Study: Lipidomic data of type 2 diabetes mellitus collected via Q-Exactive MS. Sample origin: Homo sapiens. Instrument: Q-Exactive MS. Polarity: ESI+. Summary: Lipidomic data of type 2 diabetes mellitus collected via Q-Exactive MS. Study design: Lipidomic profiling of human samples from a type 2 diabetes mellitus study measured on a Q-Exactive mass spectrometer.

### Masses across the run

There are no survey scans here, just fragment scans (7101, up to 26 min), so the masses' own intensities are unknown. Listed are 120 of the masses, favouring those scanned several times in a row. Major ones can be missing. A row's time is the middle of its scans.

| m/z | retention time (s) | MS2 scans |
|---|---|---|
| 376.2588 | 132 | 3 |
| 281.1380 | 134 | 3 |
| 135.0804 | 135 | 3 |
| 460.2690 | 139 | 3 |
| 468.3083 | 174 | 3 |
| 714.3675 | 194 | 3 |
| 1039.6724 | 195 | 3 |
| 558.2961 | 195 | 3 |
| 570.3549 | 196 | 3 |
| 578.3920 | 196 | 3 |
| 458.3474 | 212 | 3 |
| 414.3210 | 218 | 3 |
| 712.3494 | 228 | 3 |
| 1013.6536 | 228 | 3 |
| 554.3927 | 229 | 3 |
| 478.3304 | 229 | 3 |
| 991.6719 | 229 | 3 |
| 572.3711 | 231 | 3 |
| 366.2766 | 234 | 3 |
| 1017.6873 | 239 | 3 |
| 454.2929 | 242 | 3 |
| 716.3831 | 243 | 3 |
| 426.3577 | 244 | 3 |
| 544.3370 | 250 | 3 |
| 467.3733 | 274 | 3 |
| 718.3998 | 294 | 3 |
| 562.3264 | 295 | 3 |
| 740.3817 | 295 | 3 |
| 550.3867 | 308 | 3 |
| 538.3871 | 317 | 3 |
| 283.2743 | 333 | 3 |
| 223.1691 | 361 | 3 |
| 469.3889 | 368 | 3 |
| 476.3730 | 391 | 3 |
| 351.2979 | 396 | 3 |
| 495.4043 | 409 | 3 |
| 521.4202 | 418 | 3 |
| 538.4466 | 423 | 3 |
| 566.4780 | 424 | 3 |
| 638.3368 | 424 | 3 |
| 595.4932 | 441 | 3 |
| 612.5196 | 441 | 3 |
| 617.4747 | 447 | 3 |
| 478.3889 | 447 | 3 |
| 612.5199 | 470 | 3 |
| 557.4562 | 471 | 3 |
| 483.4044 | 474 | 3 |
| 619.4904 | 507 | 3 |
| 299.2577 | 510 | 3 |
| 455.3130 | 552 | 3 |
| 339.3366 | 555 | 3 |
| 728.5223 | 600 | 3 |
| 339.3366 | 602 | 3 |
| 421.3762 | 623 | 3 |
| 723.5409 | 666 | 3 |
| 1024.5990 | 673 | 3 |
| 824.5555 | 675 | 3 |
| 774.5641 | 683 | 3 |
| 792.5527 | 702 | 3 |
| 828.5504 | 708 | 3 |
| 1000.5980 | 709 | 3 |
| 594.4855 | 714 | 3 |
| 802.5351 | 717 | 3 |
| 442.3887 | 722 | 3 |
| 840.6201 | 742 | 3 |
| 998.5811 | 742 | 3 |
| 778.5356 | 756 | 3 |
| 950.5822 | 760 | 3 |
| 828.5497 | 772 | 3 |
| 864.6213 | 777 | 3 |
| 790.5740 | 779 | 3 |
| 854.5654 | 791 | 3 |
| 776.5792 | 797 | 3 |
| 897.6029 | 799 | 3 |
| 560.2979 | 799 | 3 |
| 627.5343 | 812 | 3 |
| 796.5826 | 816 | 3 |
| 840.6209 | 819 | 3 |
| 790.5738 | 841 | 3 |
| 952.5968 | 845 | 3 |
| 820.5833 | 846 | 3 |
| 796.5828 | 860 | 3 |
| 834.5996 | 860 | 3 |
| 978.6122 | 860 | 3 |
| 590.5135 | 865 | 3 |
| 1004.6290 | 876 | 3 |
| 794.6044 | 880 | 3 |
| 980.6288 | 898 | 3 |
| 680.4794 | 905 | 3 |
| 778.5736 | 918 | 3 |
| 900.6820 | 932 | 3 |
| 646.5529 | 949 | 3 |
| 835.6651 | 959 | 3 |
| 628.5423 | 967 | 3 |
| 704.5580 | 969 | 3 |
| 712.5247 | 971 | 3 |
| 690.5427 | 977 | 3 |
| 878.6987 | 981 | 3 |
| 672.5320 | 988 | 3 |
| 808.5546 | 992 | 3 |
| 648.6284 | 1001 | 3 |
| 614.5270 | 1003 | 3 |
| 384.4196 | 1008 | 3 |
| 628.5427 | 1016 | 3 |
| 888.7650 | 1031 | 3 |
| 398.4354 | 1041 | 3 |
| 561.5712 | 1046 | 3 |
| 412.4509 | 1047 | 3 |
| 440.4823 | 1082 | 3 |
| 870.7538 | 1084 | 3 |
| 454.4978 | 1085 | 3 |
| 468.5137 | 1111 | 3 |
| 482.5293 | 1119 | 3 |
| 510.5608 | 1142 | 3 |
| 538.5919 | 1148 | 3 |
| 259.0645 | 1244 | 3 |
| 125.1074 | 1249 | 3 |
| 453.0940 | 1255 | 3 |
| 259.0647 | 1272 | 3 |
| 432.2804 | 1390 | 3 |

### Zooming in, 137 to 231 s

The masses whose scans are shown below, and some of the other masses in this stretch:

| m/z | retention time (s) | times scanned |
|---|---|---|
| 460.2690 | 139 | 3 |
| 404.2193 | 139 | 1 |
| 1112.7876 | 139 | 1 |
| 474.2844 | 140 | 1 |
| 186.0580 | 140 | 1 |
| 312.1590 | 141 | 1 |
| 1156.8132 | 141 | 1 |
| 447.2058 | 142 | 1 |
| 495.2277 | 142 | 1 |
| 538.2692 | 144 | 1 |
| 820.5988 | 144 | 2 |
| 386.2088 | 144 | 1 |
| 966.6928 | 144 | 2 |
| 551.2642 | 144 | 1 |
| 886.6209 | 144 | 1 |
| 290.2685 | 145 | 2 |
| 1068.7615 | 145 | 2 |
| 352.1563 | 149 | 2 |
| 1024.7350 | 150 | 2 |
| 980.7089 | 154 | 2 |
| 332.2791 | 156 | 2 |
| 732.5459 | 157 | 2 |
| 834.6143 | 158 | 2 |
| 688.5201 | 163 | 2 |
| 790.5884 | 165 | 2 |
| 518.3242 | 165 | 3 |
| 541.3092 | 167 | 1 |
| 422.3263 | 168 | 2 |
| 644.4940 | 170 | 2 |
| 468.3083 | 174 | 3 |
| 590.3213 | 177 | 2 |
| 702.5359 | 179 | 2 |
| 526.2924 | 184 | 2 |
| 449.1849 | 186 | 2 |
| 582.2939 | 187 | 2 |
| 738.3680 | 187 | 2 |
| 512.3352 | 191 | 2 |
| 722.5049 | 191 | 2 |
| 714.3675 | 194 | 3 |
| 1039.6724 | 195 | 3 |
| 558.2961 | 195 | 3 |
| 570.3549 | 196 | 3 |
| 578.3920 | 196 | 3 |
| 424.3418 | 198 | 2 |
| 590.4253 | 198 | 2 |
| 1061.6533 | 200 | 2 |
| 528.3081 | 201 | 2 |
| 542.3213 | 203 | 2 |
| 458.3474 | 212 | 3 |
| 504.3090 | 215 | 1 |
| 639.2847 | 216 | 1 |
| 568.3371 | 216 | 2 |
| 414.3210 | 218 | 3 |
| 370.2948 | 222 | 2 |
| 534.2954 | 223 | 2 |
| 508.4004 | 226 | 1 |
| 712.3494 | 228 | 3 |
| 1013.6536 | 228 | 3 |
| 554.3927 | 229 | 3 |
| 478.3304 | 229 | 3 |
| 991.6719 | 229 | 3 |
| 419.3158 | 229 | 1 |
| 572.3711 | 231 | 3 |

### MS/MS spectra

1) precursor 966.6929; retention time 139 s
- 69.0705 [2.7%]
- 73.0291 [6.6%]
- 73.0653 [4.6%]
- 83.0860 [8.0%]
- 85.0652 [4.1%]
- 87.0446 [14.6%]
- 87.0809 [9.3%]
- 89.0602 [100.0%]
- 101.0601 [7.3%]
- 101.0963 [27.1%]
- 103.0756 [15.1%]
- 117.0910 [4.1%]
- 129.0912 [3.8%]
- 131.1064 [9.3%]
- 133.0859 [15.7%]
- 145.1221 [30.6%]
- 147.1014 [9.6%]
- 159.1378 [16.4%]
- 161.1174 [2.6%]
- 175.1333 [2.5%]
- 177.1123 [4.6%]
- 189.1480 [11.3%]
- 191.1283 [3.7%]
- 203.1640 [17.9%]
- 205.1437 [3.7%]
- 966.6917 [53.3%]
Best ion formula, uncertain: C47H100NO18+. The call may need more than this one scan. (p = 0.51).
Candidates for C47H96O18 [M+NH4]+, with the chance of each: CCCCCCCCCCCCCOCCOCCOCCOCCOCCOCCOCCOCCOCCOCCOCCOCCOCCOCCOCCOCCOCCO 0.13; CC(C)CCCCCCCCCCOCCOCCOCCOCCOCCOCCOCCOCCOCCOCCOCCOCCOCCOCCOCCOCCOCCO 0.05; other 0.82
Annotated peaks: m/z 966.6917 C47H100NO18+ (precursor); m/z 203.1640 C11H23O3+; m/z 177.1123 C8H17O4+; m/z 159.1378 C9H19O2+; m/z 147.1014 C7H15O3+; m/z 145.1221 C8H17O2+; m/z 133.0859 C6H13O3+; m/z 131.1064 C7H15O2+; m/z 117.0910 C6H13O2+; m/z 103.0756 C5H11O2+; m/z 101.0963 C6H13O+; m/z 101.0601 C5H9O2+; m/z 89.0602 C4H9O2+; m/z 87.0809 C5H11O+; m/z 87.0446 C4H7O2+; m/z 85.0652 C5H9O+; m/z 83.0860 C6H11+; m/z 73.0653 C4H9O+; m/z 73.0291 C3H5O2+

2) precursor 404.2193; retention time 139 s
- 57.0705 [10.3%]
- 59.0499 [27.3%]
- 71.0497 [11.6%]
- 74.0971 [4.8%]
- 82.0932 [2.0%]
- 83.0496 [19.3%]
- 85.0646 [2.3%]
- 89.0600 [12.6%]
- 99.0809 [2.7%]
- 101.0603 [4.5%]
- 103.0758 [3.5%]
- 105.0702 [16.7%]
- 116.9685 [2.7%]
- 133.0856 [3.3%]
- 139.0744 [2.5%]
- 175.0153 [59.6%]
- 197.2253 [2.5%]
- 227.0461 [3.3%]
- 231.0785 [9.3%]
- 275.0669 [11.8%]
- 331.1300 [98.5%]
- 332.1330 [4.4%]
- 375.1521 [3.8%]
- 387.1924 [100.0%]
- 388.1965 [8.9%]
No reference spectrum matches. No confident formula. Small ions: 105.0702 C8H9+, 89.0600 C4H9O2+, 83.0496 C5H7O+, 71.0497 C4H7O+, 59.0499 C3H7O+, 57.0705 C4H9+.

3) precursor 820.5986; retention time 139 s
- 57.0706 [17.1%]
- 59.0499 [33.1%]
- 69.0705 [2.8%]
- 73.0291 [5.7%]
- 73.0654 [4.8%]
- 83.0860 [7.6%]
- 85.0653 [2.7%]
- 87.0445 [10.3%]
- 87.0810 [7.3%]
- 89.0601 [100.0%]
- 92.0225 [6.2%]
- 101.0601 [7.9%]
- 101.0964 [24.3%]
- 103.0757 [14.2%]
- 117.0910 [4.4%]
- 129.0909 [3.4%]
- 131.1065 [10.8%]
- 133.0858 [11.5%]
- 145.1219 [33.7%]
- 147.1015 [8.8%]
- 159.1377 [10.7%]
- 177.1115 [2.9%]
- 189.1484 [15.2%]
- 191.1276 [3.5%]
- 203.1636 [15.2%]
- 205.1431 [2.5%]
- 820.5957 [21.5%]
Best ion formula, uncertain: C40H86NO15+. (p = 0.58).
Annotated peaks: m/z 820.5957 C40H86NO15+ (precursor); m/z 189.1484 C10H21O3+; m/z 159.1377 C9H19O2+; m/z 147.1015 C7H15O3+; m/z 145.1219 C8H17O2+; m/z 133.0858 C6H13O3+; m/z 131.1065 C7H15O2+; m/z 117.0910 C6H13O2+; m/z 103.0757 C5H11O2+; m/z 101.0964 C6H13O+; m/z 101.0601 C5H9O2+; m/z 89.0601 C4H9O2+; m/z 87.0810 C5H11O+; m/z 87.0445 C4H7O2+; m/z 83.0860 C6H11+; m/z 73.0654 C4H9O+; m/z 73.0291 C3H5O2+; m/z 59.0499 C3H7O+; m/z 57.0706 C4H9+

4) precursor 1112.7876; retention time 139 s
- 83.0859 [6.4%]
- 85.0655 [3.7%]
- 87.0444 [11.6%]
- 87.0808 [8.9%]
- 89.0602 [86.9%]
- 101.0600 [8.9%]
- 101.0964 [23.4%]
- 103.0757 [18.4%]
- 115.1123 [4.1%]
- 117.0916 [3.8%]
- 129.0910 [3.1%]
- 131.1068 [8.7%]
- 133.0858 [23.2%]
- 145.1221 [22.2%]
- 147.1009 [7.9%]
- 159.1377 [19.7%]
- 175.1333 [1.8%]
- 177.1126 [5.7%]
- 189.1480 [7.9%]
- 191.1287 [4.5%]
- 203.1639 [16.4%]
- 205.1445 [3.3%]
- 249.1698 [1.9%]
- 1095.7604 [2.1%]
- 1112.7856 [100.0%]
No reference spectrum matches. No confident formula. Small ions: 133.0858 C6H13O3+, 131.1068 C7H15O2+, 103.0757 C5H11O2+, 101.0964 C6H13O+, 101.0600 C5H9O2+, 89.0602 C4H9O2+, 87.0808 C5H11O+, 87.0444 C4H7O2+, 83.0859 C6H11+. Possible markers: 133.0858 (polyethylene glycol unit), 89.0602 (polyethylene glycol unit).

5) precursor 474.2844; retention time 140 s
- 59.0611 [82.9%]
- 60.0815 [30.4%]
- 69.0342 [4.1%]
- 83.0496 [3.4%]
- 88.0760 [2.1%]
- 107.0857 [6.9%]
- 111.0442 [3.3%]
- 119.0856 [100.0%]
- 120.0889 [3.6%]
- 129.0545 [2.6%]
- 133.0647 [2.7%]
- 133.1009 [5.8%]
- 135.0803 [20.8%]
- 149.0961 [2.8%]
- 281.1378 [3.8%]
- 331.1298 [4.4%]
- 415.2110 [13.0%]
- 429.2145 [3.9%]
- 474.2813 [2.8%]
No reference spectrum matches. No confident formula. Small ions: 119.0856 C9H11+, 107.0857 C8H11+, 60.0815 C3H10N+.

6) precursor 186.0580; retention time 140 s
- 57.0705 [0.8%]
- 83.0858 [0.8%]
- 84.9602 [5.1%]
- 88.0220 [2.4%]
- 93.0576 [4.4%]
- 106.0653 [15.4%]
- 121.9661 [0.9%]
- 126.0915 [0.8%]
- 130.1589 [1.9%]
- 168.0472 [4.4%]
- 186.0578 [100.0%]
Best ion formula, uncertain: C8H12NO2S+. (p = 0.62).
Annotated peaks: m/z 186.0578 C8H12NO2S+ (precursor); m/z 126.0915 C7H12NO+ (loss of COS); m/z 106.0653 C7H8N+ (loss of CH4O2S); m/z 93.0576 C6H7N+•; m/z 88.0220 C3H6NS+ (loss of C5H6O2); m/z 83.0858 C6H11+; m/z 57.0705 C4H9+

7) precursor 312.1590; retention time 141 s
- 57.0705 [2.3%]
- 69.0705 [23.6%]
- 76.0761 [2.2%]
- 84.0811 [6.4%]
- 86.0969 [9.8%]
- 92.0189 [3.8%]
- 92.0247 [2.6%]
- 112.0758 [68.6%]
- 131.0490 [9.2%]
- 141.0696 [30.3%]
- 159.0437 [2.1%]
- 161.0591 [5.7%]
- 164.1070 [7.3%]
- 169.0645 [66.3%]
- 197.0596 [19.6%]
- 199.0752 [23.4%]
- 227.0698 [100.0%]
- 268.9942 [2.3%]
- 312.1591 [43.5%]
Composition C19H22NO3+; not identified further. (p = 1.00).
Annotated peaks: m/z 312.1591 C19H22NO3+ (precursor); m/z 199.0752 C13H11O2+; m/z 197.0596 C13H9O2+; m/z 169.0645 C12H9O+; m/z 164.1070 C10H14NO+; m/z 141.0696 C11H9+; m/z 131.0490 C9H7O+; m/z 112.0758 C6H10NO+; m/z 86.0969 C5H12N+; m/z 84.0811 C5H10N+; m/z 69.0705 C5H9+

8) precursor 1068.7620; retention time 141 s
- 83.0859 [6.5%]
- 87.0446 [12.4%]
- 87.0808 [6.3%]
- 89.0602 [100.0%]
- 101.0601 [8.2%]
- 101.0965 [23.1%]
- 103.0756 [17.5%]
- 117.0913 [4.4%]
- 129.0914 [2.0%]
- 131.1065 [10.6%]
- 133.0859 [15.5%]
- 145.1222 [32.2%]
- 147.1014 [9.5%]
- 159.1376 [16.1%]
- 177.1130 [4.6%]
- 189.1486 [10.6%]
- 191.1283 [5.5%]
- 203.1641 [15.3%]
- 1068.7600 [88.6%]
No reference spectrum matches. No confident formula. Small ions: 133.0859 C6H13O3+, 103.0756 C5H11O2+, 101.0965 C6H13O+, 101.0601 C5H9O2+, 89.0602 C4H9O2+, 87.0808 C5H11O+, 87.0446 C4H7O2+, 83.0859 C6H11+. Possible markers: 133.0859 (polyethylene glycol unit), 89.0602 (polyethylene glycol unit).

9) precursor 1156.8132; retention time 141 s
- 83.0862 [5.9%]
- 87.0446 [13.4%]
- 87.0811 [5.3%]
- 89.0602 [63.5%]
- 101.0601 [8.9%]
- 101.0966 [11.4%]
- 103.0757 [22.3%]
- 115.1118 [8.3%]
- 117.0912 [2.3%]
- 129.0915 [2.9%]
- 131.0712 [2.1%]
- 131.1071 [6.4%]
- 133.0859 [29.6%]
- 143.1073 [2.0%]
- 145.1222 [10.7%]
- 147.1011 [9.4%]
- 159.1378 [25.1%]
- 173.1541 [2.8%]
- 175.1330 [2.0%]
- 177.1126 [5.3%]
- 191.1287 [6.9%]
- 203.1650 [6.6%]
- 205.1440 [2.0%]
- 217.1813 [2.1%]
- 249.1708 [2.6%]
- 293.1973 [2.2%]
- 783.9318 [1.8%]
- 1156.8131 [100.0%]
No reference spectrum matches. No confident formula. Small ions: 133.0859 C6H13O3+, 131.1071 C7H15O2+, 115.1118 C7H15O+, 103.0757 C5H11O2+, 101.0966 C6H13O+, 101.0601 C5H9O2+, 89.0602 C4H9O2+, 87.0811 C5H11O+, 87.0446 C4H7O2+, 83.0862 C6H11+. Possible markers: 133.0859 (polyethylene glycol unit), 89.0602 (polyethylene glycol unit).

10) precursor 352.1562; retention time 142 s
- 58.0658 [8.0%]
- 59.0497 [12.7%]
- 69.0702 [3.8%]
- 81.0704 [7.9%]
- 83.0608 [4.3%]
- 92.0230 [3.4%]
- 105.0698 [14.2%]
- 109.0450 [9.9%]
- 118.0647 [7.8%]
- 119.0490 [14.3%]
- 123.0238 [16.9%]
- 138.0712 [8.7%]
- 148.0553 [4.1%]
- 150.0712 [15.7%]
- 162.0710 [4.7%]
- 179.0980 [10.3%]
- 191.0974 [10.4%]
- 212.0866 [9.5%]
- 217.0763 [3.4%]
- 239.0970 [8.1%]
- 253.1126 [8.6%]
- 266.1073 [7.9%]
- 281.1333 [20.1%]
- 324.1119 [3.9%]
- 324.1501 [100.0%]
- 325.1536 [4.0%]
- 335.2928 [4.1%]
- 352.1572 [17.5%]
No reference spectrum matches. No confident formula. Small ions: 119.0490 C8H7O+, 105.0698 C8H9+, 81.0704 C6H9+, 59.0497 C3H7O+, 58.0658 C3H8N+.

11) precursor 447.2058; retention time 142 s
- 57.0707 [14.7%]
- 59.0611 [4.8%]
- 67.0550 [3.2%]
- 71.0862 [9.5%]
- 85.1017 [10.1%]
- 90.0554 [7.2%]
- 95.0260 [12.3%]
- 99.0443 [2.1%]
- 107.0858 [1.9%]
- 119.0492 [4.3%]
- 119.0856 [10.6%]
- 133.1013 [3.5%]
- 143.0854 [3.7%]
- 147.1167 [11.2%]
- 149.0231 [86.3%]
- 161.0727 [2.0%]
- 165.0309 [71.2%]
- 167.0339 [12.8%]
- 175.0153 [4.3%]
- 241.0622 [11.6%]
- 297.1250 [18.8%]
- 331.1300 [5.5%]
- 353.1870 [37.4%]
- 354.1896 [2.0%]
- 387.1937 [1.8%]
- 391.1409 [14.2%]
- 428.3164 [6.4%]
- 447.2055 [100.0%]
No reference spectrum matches. No confident formula. Small ions: 147.1167 C11H15+, 119.0856 C9H11+, 90.0554 C3H8NO2+, 85.1017 C6H13+, 71.0862 C5H11+, 59.0611 C2H7N2+.

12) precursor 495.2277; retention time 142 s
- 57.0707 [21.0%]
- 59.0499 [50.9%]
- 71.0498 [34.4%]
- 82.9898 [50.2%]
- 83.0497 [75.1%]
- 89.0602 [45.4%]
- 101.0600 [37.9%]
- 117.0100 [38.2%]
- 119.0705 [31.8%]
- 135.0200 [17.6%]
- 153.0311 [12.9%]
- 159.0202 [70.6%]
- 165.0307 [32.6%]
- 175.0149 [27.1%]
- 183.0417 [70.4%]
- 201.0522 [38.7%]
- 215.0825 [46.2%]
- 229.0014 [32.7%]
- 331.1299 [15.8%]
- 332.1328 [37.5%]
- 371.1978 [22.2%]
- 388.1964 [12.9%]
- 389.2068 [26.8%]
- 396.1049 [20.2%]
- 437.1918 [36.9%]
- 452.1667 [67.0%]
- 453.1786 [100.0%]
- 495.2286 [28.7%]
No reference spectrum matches. No confident formula. Small ions: 119.0705 C5H11O3+, 101.0600 C5H9O2+, 89.0602 C4H9O2+, 83.0497 C5H7O+, 71.0498 C4H7O+. Possible markers: 89.0602 (polyethylene glycol unit).

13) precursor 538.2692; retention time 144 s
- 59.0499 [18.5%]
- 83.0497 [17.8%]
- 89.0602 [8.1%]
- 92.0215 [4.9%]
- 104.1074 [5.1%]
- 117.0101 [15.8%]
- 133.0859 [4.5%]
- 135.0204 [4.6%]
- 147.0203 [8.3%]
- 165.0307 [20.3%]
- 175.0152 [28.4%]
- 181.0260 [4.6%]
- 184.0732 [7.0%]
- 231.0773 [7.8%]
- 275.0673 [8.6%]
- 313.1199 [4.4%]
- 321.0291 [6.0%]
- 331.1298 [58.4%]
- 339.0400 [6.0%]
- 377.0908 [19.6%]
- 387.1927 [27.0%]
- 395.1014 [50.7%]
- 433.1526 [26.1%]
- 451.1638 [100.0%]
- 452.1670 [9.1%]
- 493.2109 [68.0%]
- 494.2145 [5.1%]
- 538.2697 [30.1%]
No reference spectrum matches. No confident formula. Small ions: 104.1074 C5H14NO+, 89.0602 C4H9O2+, 83.0497 C5H7O+.

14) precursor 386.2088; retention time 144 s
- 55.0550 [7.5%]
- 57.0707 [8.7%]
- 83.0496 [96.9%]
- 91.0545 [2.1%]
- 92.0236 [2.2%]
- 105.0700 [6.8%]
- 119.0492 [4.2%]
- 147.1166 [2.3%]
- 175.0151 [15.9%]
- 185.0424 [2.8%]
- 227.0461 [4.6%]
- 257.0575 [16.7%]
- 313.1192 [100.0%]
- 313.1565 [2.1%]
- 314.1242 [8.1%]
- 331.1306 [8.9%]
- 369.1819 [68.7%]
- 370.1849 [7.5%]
Best ion formula, uncertain: C19H33NO5P+.

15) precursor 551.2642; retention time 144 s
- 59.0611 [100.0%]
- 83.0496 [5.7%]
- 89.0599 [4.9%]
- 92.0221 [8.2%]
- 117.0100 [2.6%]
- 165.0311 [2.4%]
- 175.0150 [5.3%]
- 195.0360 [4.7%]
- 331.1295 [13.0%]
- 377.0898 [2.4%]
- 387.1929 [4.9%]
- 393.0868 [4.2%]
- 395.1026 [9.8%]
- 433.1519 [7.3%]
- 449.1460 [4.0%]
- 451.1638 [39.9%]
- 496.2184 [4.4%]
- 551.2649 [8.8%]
Best ion formula, uncertain: C24H45N2O8P2+. Another ion of the same compound would help confirm this. (p = 0.85).
Annotated peaks: m/z 551.2649 C24H45N2O8P2+ (precursor); m/z 395.1026 C15H25O8P2+; m/z 393.0868 C15H23O8P2+; m/z 89.0599 C4H9O2+; m/z 83.0496 C5H7O+; m/z 59.0611 C2H7N2+

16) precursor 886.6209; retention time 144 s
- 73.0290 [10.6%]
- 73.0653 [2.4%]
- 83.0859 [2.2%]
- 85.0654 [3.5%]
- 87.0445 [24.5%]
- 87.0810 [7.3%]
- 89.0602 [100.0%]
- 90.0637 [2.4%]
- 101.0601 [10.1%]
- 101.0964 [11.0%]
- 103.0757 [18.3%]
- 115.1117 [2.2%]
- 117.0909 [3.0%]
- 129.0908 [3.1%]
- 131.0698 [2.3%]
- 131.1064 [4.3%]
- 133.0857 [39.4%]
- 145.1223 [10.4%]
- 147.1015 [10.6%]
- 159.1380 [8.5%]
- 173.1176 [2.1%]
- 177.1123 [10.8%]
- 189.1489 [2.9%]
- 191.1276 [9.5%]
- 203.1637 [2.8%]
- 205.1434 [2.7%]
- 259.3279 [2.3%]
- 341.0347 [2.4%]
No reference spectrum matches. No confident formula. Small ions: 159.1380 C9H19O2+, 145.1223 C8H17O2+, 103.0757 C5H11O2+, 101.0964 C6H13O+, 101.0601 C5H9O2+, 89.0602 C4H9O2+, 87.0810 C5H11O+, 87.0445 C4H7O2+, 73.0290 C3H5O2+. Possible markers: 89.0602 (polyethylene glycol unit).

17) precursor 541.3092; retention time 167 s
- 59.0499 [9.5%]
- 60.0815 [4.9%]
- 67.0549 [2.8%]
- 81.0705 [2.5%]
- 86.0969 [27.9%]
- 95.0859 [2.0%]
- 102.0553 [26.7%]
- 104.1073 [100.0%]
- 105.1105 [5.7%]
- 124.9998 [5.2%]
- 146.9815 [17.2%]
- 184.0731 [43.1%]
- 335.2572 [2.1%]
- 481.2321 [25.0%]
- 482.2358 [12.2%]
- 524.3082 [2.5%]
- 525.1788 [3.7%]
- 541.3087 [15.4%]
Likely the lipid LPC 18:3 (C26H48NO7P, [M+Na]+). What was isolated is the M+1 isotope of that ion. (p = 0.82)

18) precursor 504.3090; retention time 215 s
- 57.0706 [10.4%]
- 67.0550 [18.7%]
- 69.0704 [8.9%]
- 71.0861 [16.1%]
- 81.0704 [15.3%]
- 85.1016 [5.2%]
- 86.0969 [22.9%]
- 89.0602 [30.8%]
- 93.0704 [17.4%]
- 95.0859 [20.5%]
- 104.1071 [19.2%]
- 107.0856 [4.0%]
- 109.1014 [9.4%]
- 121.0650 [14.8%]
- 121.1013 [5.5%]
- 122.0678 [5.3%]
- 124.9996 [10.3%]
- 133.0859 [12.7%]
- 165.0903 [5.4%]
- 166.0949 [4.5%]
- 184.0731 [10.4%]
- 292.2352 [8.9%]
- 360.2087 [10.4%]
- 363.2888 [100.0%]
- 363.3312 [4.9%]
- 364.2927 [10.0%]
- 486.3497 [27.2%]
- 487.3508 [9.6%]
Best ion formula, uncertain: C25H47NO7P+. This scan alone may not settle the call. (p = 0.65).
Annotated peaks: m/z 184.0731 C5H15NO4P+; m/z 124.9996 C2H6O4P+; m/z 121.1013 C9H13+; m/z 121.0650 C8H9O+; m/z 109.1014 C8H13+; m/z 107.0856 C8H11+; m/z 104.1071 C5H14NO+; m/z 95.0859 C7H11+; m/z 93.0704 C7H9+; m/z 86.0969 C5H12N+; m/z 85.1016 C6H13+; m/z 81.0704 C6H9+; m/z 71.0861 C5H11+; m/z 69.0704 C5H9+; m/z 67.0550 C5H7+; m/z 57.0706 C4H9+

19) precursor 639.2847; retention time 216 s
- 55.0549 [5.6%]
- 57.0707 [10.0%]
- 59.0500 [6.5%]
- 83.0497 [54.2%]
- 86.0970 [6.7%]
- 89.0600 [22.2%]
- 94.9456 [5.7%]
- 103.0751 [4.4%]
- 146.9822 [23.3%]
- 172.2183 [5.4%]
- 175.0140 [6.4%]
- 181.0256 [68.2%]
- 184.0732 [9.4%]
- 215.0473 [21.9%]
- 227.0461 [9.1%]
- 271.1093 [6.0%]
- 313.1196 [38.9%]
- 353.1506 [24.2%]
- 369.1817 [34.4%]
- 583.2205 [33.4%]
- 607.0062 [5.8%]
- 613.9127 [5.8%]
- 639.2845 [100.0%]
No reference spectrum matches. No confident formula. Small ions: 89.0600 C4H9O2+, 86.0970 C5H12N+, 83.0497 C5H7O+, 55.0549 C4H7+. Possible markers: 89.0600 (polyethylene glycol unit).

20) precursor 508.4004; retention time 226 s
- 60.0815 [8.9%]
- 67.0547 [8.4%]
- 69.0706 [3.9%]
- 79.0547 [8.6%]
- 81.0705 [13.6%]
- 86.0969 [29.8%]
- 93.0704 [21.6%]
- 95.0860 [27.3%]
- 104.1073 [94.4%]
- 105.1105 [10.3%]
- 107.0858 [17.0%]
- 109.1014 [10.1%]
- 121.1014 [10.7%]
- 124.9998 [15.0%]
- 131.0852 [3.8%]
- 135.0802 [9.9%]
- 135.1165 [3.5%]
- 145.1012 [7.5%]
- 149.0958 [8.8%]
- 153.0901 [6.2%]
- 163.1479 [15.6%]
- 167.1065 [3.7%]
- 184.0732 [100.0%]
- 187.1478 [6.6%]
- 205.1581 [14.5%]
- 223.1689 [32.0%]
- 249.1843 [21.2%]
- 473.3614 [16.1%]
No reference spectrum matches. No confident formula. Small ions: 145.1012 C11H13+, 121.1014 C9H13+, 109.1014 C8H13+, 107.0858 C8H11+, 104.1073 C5H14NO+, 95.0860 C7H11+, 93.0704 C7H9+, 86.0969 C5H12N+, 81.0705 C6H9+, 79.0547 C6H7+, 67.0547 C5H7+, 60.0815 C3H10N+. Possible markers: 104.1073 (choline).

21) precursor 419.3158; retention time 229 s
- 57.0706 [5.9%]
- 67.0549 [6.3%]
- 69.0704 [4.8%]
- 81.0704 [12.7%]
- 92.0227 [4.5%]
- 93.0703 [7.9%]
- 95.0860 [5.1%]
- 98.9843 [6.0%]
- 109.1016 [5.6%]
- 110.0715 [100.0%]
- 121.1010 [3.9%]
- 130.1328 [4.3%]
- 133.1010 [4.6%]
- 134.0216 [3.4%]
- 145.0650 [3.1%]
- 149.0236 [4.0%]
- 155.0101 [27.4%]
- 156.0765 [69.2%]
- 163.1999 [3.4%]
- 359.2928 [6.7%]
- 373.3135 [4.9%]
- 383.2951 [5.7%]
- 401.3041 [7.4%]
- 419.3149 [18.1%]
Best ion formula, uncertain: C26H43O4+. Another ion of the same compound would help confirm this.

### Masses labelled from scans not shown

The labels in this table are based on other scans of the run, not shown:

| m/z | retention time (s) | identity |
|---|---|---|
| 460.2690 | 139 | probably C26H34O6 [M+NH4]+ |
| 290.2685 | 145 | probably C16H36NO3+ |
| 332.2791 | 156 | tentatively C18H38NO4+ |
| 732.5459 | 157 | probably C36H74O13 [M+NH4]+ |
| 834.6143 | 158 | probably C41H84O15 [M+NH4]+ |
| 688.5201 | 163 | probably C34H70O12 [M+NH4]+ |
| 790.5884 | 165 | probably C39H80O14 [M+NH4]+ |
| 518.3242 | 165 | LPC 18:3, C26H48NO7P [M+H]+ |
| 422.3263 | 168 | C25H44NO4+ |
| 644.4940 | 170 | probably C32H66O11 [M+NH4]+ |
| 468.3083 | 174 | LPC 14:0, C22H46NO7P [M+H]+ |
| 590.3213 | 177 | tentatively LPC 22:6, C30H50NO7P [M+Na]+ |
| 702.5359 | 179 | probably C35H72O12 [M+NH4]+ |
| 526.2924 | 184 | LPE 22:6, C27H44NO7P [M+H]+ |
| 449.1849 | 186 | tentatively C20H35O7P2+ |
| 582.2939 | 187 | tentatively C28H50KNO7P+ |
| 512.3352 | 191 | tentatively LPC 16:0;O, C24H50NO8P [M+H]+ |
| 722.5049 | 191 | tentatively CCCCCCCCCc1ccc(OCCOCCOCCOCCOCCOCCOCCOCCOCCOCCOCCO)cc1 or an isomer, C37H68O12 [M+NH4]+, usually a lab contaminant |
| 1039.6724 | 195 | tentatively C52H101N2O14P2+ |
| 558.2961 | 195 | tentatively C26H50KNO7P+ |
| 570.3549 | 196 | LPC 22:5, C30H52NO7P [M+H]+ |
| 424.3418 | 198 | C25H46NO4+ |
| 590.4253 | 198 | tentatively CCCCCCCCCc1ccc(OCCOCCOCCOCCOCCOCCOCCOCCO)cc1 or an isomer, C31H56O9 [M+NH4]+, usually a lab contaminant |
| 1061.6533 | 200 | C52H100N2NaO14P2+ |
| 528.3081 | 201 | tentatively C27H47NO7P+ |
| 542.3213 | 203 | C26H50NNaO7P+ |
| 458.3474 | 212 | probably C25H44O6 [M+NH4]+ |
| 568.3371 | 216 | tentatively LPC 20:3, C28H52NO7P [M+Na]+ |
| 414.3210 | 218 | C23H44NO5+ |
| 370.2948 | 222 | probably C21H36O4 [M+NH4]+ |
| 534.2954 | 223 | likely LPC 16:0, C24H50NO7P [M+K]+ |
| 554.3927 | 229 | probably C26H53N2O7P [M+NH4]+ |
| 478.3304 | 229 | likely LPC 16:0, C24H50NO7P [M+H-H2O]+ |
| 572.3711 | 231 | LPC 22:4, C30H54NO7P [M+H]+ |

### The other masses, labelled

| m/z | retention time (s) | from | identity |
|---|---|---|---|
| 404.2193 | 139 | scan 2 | unknown |
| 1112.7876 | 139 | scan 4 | unknown |
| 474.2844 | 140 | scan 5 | unknown |
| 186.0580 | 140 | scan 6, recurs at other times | tentatively C8H12NO2S+ (perhaps background, or a peak's tail) |
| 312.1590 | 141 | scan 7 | C19H22NO3+ |
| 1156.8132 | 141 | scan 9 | unknown |
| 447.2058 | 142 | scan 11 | unknown |
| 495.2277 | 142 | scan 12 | unknown |
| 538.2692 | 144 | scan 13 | unknown |
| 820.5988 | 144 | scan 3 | tentatively C40H86NO15+ |
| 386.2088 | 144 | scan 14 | tentatively C19H33NO5P+ |
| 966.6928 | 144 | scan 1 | tentatively C47H100NO18+ |
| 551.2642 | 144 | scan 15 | tentatively C24H45N2O8P2+ |
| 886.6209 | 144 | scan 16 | unknown |
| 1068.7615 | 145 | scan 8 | unknown |
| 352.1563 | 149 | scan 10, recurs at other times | unknown (perhaps background, or a peak's tail) |
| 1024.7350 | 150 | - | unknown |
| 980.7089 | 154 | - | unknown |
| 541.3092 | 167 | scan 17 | perhaps an isotope peak of C26H48NNaO7P+ |
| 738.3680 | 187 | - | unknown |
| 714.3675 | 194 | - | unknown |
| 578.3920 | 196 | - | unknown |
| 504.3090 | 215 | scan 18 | tentatively C25H47NO7P+ |
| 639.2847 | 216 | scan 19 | unknown |
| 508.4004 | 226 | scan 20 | unknown |
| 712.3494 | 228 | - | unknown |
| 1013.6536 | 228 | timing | probably [2M+Na]+ of the molecule that gives 478.3304 (likely LPC 16:0) |
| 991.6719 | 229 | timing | probably [2M+H]+ of the molecule that gives 478.3304 (likely LPC 16:0) |
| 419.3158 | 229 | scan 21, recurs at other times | tentatively C26H43O4+ (perhaps background, or a peak's tail) |

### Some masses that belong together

- At 229 s, 3 masses probably come from one molecule, likely LPC 16:0 (C24H50NO7P): 478.3304 [M+H-H2O]+, 991.6719 [2M+H]+ and 1013.6536 [2M+Na]+.